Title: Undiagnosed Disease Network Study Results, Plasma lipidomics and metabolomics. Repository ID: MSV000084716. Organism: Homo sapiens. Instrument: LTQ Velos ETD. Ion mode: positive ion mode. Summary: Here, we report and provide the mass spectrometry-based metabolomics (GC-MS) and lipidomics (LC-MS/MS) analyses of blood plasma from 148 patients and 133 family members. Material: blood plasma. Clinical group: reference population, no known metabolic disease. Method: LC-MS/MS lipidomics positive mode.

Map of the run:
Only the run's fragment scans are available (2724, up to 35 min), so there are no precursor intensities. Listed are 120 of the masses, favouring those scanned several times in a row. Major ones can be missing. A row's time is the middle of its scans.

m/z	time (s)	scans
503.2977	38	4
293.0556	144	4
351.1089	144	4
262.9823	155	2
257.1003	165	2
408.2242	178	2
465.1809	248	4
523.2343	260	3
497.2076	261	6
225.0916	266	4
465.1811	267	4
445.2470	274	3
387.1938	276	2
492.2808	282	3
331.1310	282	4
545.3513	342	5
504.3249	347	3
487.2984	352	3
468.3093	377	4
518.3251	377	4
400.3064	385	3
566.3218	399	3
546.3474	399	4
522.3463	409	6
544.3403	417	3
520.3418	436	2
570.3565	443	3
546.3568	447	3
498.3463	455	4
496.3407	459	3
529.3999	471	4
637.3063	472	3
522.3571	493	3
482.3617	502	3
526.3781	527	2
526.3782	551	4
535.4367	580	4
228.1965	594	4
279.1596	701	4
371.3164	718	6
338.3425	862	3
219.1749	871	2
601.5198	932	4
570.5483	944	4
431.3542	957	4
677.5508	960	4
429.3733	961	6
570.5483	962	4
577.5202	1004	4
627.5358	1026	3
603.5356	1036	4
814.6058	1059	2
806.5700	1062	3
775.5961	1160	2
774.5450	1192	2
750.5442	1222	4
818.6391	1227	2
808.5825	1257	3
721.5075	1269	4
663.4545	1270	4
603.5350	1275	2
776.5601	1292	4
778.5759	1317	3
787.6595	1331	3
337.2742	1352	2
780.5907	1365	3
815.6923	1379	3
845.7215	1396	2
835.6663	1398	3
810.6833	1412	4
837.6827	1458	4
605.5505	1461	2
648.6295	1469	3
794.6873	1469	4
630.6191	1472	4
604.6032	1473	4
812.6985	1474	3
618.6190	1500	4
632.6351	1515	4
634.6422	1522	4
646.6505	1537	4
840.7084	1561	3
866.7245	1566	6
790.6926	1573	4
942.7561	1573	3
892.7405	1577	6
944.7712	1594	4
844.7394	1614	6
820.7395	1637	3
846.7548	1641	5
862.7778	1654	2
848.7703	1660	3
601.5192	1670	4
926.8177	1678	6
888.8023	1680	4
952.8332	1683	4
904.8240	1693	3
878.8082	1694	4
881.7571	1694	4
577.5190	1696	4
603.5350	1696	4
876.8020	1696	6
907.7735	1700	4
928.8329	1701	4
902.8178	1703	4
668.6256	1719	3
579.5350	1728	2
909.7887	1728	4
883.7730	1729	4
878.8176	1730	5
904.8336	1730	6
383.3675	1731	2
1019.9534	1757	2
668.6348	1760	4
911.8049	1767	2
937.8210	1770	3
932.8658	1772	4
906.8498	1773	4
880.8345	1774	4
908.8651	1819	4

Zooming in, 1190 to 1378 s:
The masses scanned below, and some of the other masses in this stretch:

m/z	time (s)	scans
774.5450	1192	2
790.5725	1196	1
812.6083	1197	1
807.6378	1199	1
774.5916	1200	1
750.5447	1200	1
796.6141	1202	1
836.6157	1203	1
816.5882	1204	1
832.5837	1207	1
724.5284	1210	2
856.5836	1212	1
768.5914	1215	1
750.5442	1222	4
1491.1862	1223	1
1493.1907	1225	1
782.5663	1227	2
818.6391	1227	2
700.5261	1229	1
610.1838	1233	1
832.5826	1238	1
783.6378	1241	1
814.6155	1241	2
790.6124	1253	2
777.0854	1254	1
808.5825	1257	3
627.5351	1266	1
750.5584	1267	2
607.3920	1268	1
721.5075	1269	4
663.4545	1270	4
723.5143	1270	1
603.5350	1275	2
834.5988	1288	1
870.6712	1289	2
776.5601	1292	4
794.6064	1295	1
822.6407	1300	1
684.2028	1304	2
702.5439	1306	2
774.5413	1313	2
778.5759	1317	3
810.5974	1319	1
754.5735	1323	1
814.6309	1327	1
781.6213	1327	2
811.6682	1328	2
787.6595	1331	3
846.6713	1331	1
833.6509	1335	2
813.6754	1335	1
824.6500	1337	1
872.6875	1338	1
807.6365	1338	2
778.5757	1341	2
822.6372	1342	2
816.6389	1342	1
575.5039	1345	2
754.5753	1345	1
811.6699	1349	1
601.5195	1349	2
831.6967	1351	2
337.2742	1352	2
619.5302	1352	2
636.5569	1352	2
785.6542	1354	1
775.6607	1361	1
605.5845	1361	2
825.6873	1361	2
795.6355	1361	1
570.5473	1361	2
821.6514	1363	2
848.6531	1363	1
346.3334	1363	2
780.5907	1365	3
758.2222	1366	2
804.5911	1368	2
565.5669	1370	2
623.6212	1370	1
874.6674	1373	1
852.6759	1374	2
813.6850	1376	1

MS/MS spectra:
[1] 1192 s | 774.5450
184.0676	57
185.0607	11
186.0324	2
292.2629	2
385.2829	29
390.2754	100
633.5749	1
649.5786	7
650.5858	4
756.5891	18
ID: Ion formula probably C45H77NO7P+.

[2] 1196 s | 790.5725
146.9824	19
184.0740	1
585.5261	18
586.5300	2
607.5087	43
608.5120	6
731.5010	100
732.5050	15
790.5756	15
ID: Likely formula C44H82NO7P ([M+Na]+, ion C44H82NNaO7P+). Likely class: Glycerophospholipids.
Peak assignments: 146.9824 = C2H5NaO4P+; 585.5261 = C39H69O3+; 731.5010 = C41H73NaO7P+; 790.5756 = precursor

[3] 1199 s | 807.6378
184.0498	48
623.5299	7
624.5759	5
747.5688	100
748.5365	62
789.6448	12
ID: Probably SM 42:5;O2, C47H87N2O6P, as [M+H]+. This scan alone may not settle the call.
Peak assignments: 623.5299 = C37H72N2O3P+; 747.5688 = C45H80O6P+

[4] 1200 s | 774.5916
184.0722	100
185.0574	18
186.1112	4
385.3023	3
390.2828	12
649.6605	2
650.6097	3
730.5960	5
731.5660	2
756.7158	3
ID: Ion formula probably C43H83NO8P+. What was isolated is the M+2 isotope of that ion.

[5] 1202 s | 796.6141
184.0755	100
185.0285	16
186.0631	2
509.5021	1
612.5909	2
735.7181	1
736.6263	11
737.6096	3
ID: Tentatively the lipid PC O-38:5 (C46H84NO7P, [M+H]+). What was isolated is the M+2 isotope of that ion.

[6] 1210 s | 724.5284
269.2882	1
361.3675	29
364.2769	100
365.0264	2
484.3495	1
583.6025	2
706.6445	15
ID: Ion formula probably C41H75NO7P+. This scan alone may not settle the call.

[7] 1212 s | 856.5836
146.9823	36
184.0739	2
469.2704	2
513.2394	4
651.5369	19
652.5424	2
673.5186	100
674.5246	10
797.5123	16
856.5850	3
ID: Tentatively the lipid PC 40:6 (C48H84NO8P, [M+Na]+).
Peak assignments: 146.9823 = C2H5NaO4P+; 513.2394 = C27H39NaO6P+; 651.5369 = C43H71O4+; 797.5123 = C45H75NaO8P+; 856.5850 = precursor

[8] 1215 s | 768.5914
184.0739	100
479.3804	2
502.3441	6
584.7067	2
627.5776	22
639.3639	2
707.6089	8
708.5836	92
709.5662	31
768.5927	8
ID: Ion formula probably C44H83NO7P+.
Peak assignments: 184.0739 = C5H15NO4P+; 708.5836 = C43H81O5P+•; 768.5927 = precursor

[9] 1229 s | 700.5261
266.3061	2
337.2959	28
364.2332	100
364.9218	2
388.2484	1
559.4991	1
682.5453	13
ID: Ion formula probably C39H75NO7P+. This scan alone may not settle the call.

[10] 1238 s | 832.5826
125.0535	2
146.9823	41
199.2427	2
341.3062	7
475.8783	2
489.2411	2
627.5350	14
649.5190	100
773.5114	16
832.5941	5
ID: Tentatively the lipid PC 38:4 (C46H84NO8P, [M+Na]+).
Peak assignments: 146.9823 = C2H5NaO4P+; 341.3062 = C21H41O3+; 773.5114 = C43H75NaO8P+; 832.5941 = precursor

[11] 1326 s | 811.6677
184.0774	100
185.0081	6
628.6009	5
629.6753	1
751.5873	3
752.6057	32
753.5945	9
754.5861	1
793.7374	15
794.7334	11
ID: Ion formula probably C47H92N2O6P+.

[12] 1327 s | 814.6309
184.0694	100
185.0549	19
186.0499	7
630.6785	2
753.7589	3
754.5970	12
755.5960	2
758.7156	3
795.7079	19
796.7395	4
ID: Ion formula probably C46H89NO8P+. This scan alone may not settle the call.

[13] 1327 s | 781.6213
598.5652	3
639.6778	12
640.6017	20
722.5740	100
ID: Likely formula C43H87N2O6P ([M+Na]+, ion C43H87N2NaO6P+). This scan alone may not settle the call.
Peak assignments: 639.6778 = C41H87N2O2+; 640.6017 = C41H79NNaO2+

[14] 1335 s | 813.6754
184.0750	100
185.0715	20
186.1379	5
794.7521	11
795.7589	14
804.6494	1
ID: Ion formula probably C47H92N2O6P+. What was isolated is the M+2 isotope of that ion.

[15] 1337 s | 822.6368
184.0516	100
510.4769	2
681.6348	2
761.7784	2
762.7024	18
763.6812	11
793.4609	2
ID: Probably PC O-40:5, C48H88NO7P, as [M+H]+. This scan alone may not settle the call.

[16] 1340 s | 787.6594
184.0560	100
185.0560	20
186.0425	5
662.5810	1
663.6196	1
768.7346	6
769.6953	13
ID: Ion formula probably C45H90N2O6P+. What was isolated is the M+2 isotope of that ion.

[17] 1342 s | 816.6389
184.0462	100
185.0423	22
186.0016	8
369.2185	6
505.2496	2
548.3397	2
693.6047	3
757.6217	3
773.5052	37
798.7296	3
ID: Ion formula probably C46H89NO8P+. What was isolated is the M+2 isotope of that ion.

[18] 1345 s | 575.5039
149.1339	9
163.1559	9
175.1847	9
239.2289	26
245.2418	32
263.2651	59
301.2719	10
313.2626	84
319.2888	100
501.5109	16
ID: Composition C37H67O4+; not identified further. This scan alone may not settle the call. Some main peaks are unassigned, so the spectrum may be mixed.

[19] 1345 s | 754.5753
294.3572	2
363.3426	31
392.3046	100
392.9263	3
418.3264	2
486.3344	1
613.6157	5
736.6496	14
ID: Composition C43H81NO7P+; not identified further. Likely class: Glycerophospholipids. This scan alone may not settle the call.

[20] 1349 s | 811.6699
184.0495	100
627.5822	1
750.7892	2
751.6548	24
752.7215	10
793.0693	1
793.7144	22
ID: Likely formula C47H91N2O6P ([M+H]+, ion C47H92N2O6P+). This scan alone may not settle the call.

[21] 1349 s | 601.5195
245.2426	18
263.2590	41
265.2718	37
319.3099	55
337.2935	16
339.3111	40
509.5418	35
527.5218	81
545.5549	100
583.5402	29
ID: Ion formula probably C39H69O4+. This scan alone may not settle the call. Some main peaks are unassigned, so the spectrum may be mixed.

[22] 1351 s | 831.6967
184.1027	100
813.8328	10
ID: Ion formula probably C47H96N2O7P+. This scan alone may not settle the call.

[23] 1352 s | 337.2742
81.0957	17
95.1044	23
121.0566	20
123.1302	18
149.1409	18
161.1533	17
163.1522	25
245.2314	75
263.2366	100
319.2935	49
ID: Composition C21H37O3+; not identified further. Some main peaks are unassigned, so the spectrum may be mixed.

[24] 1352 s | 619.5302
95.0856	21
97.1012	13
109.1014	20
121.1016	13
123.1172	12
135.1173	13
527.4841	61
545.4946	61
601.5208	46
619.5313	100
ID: Likely formula C39H70O5 ([M+H]+, ion C39H71O5+).
Peak assignments: 95.0856 = C7H11+; 97.1012 = C7H13+; 109.1014 = C8H13+; 121.1016 = C9H13+; 123.1172 = C9H15+; 135.1173 = C10H15+; 527.4841 = C36H63O2+; 545.4946 = C36H65O3+; 601.5208 = C39H69O4+; 619.5313 = precursor

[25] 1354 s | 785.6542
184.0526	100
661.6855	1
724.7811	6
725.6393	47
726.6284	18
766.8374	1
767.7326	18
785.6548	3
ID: Tentatively the lipid SM 40:2;O2 (C45H89N2O6P, [M+H]+).

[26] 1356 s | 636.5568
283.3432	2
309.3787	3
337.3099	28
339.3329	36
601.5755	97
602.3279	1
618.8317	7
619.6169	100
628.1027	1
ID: Ion formula probably C39H74NO5+. This scan alone may not settle the call. Some main peaks are unassigned, so the spectrum may be mixed.

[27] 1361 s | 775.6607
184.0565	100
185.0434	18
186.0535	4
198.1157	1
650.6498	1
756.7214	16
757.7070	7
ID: Ion formula probably C44H90N2O6P+. What was isolated is the M+2 isotope of that ion.

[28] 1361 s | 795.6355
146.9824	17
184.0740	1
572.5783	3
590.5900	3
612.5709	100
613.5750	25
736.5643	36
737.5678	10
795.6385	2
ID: Likely formula C44H89N2O6P ([M+Na]+, ion C44H89N2NaO6P+). Likely class: Sphingolipids.
Peak assignments: 146.9824 = C2H5NaO4P+; 736.5643 = C41H80NNaO6P+; 795.6385 = precursor

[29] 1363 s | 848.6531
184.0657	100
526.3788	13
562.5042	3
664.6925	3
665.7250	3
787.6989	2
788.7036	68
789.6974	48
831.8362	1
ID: Ion formula probably C50H91NO7P+. This scan alone may not settle the call.

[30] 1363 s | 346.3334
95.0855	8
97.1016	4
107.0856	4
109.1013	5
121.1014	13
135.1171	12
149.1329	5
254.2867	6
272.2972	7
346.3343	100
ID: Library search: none. Formula candidates: C20H44NO3+, score 0.15. Fragments with one fitting formula: 135.1171 C10H15+, 121.1014 C9H13+, 109.1013 C8H13+, 107.0856 C8H11+, 97.1016 C7H13+, 95.0855 C7H11+.

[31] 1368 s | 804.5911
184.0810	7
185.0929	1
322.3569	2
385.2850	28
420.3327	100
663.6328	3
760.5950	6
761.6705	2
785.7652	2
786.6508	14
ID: Composition C47H83NO7P+; not identified further. This scan alone may not settle the call.

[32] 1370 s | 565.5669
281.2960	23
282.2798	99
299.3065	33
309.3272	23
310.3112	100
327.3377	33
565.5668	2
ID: [M+H]+ of C36H72N2O2; probably N-[2-(hexadecanoylamino)ethyl]octadecanamide, CCCCCCCCCCCCCCCCCC(=O)NCCNC(=O)CCCCCCCCCCCCCCC or a near isomer.
Peak assignments: 281.2960 = C18H37N2+; 282.2798 = C18H36NO+; 299.3065 = C18H39N2O+; 309.3272 = C20H41N2+; 310.3112 = C20H40NO+; 327.3377 = C20H43N2O+; 565.5668 = precursor

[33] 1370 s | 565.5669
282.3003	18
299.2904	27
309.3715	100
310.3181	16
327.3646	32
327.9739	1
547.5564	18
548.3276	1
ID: Ion formula probably C36H73N2O2+. Some main peaks are unassigned, so the spectrum may be mixed.

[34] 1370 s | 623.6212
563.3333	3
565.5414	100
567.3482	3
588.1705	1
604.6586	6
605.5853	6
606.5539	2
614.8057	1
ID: Likely inorganic or metal-containing ion. This scan alone may not settle the call.

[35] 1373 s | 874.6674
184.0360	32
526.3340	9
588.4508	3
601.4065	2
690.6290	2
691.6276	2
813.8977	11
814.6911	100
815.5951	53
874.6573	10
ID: Ion formula probably C52H93NO7P+. This scan alone may not settle the call.

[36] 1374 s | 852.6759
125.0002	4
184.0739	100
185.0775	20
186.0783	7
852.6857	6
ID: Probably PC O-42:5, C50H92NO7P, as [M+H]+. What was isolated is the M+2 isotope of that ion.

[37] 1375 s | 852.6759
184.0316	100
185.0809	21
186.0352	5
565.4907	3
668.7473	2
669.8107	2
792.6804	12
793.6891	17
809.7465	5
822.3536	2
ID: Tentatively the lipid PC O-42:5 (C50H92NO7P, [M+H]+). What was isolated is the M+2 isotope of that ion.

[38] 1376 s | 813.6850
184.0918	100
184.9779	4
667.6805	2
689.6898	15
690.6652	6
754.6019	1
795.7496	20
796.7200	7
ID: Ion formula probably C47H94N2O6P+. This scan alone may not settle the call. Some main peaks are unassigned, so the spectrum may be mixed.

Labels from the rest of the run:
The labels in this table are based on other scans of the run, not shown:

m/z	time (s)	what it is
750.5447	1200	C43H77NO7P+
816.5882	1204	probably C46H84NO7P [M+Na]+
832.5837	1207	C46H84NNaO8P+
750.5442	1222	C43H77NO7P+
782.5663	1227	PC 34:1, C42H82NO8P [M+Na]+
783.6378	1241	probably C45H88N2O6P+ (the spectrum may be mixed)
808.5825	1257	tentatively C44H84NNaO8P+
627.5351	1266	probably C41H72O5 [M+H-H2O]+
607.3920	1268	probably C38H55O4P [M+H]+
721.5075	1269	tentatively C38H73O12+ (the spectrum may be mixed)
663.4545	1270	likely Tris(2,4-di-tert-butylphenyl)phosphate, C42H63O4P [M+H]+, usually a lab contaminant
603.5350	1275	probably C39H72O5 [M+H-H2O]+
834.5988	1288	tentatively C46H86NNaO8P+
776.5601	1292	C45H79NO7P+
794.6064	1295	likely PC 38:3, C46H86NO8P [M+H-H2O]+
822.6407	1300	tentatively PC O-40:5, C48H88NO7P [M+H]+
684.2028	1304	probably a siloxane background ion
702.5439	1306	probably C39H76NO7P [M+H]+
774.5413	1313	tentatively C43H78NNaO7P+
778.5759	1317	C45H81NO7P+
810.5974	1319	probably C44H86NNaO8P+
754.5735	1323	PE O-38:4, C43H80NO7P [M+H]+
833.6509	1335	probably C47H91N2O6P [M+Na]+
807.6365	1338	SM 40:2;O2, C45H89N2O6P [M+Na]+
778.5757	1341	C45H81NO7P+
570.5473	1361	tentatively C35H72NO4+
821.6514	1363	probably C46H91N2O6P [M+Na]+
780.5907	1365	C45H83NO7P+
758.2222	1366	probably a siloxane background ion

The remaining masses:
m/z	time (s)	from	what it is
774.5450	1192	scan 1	tentatively C45H77NO7P+
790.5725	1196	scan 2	probably C44H82NO7P [M+Na]+
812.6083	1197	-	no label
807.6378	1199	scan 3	likely SM 42:5;O2, C47H87N2O6P [M+H]+
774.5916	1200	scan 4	perhaps an isotope peak of C43H83NO8P+
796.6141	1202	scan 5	perhaps an isotope peak of C46H85NO7P+
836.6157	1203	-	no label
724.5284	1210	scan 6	tentatively C41H75NO7P+
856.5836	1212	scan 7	tentatively PC 40:6, C48H84NO8P [M+Na]+
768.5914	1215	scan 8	tentatively C44H83NO7P+
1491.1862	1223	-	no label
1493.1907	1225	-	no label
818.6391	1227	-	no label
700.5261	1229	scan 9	tentatively C39H75NO7P+
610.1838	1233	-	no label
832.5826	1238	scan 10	tentatively PC 38:4, C46H84NO8P [M+Na]+
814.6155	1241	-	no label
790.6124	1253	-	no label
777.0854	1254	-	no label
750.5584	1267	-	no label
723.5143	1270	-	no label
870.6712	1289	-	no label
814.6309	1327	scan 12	tentatively C46H89NO8P+
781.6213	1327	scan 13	probably C43H87N2O6P [M+Na]+
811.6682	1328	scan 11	tentatively C47H92N2O6P+
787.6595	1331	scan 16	perhaps an isotope peak of C45H90N2O6P+
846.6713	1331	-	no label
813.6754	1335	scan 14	perhaps an isotope peak of C47H92N2O6P+
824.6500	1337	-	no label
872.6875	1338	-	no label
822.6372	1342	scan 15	likely PC O-40:5, C48H88NO7P [M+H]+
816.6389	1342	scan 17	perhaps an isotope peak of C46H89NO8P+
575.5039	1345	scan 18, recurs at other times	probably C37H67O4+ (the spectrum may be mixed) (perhaps background, or a peak's tail)
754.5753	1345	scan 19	probably C43H81NO7P+
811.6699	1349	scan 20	probably C47H91N2O6P [M+H]+
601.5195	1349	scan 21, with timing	probably [M+H-H2O]+ of the molecule that gives 619.5302 (C39H70O5)
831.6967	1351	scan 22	tentatively C47H96N2O7P+
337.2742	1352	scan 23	probably C21H37O3+ (the spectrum may be mixed)
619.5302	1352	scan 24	probably C39H70O5 [M+H]+
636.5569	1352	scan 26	tentatively C39H74NO5+ (the spectrum may be mixed)
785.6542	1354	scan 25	tentatively SM 40:2;O2, C45H89N2O6P [M+H]+
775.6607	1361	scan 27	perhaps an isotope peak of C44H90N2O6P+
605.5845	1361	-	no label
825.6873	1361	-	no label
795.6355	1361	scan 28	probably C44H89N2O6P [M+Na]+
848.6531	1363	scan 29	tentatively C50H91NO7P+
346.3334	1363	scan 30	no label
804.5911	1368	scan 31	probably C47H83NO7P+
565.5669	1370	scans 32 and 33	likely N-[2-(hexadecanoylamino)ethyl]octadecanamide or an isomer, C36H72N2O2 [M+H]+, usually a lab contaminant
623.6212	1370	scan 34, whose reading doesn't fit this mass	no label
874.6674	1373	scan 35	tentatively C52H93NO7P+
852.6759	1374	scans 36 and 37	perhaps an isotope peak of C50H93NO7P+
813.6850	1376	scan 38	tentatively C47H94N2O6P+ (the spectrum may be mixed)

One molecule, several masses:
- At 1352 s, 2 masses probably come from one molecule, C39H70O5: 619.5302 [M+H]+ and 601.5195 [M+H-H2O]+.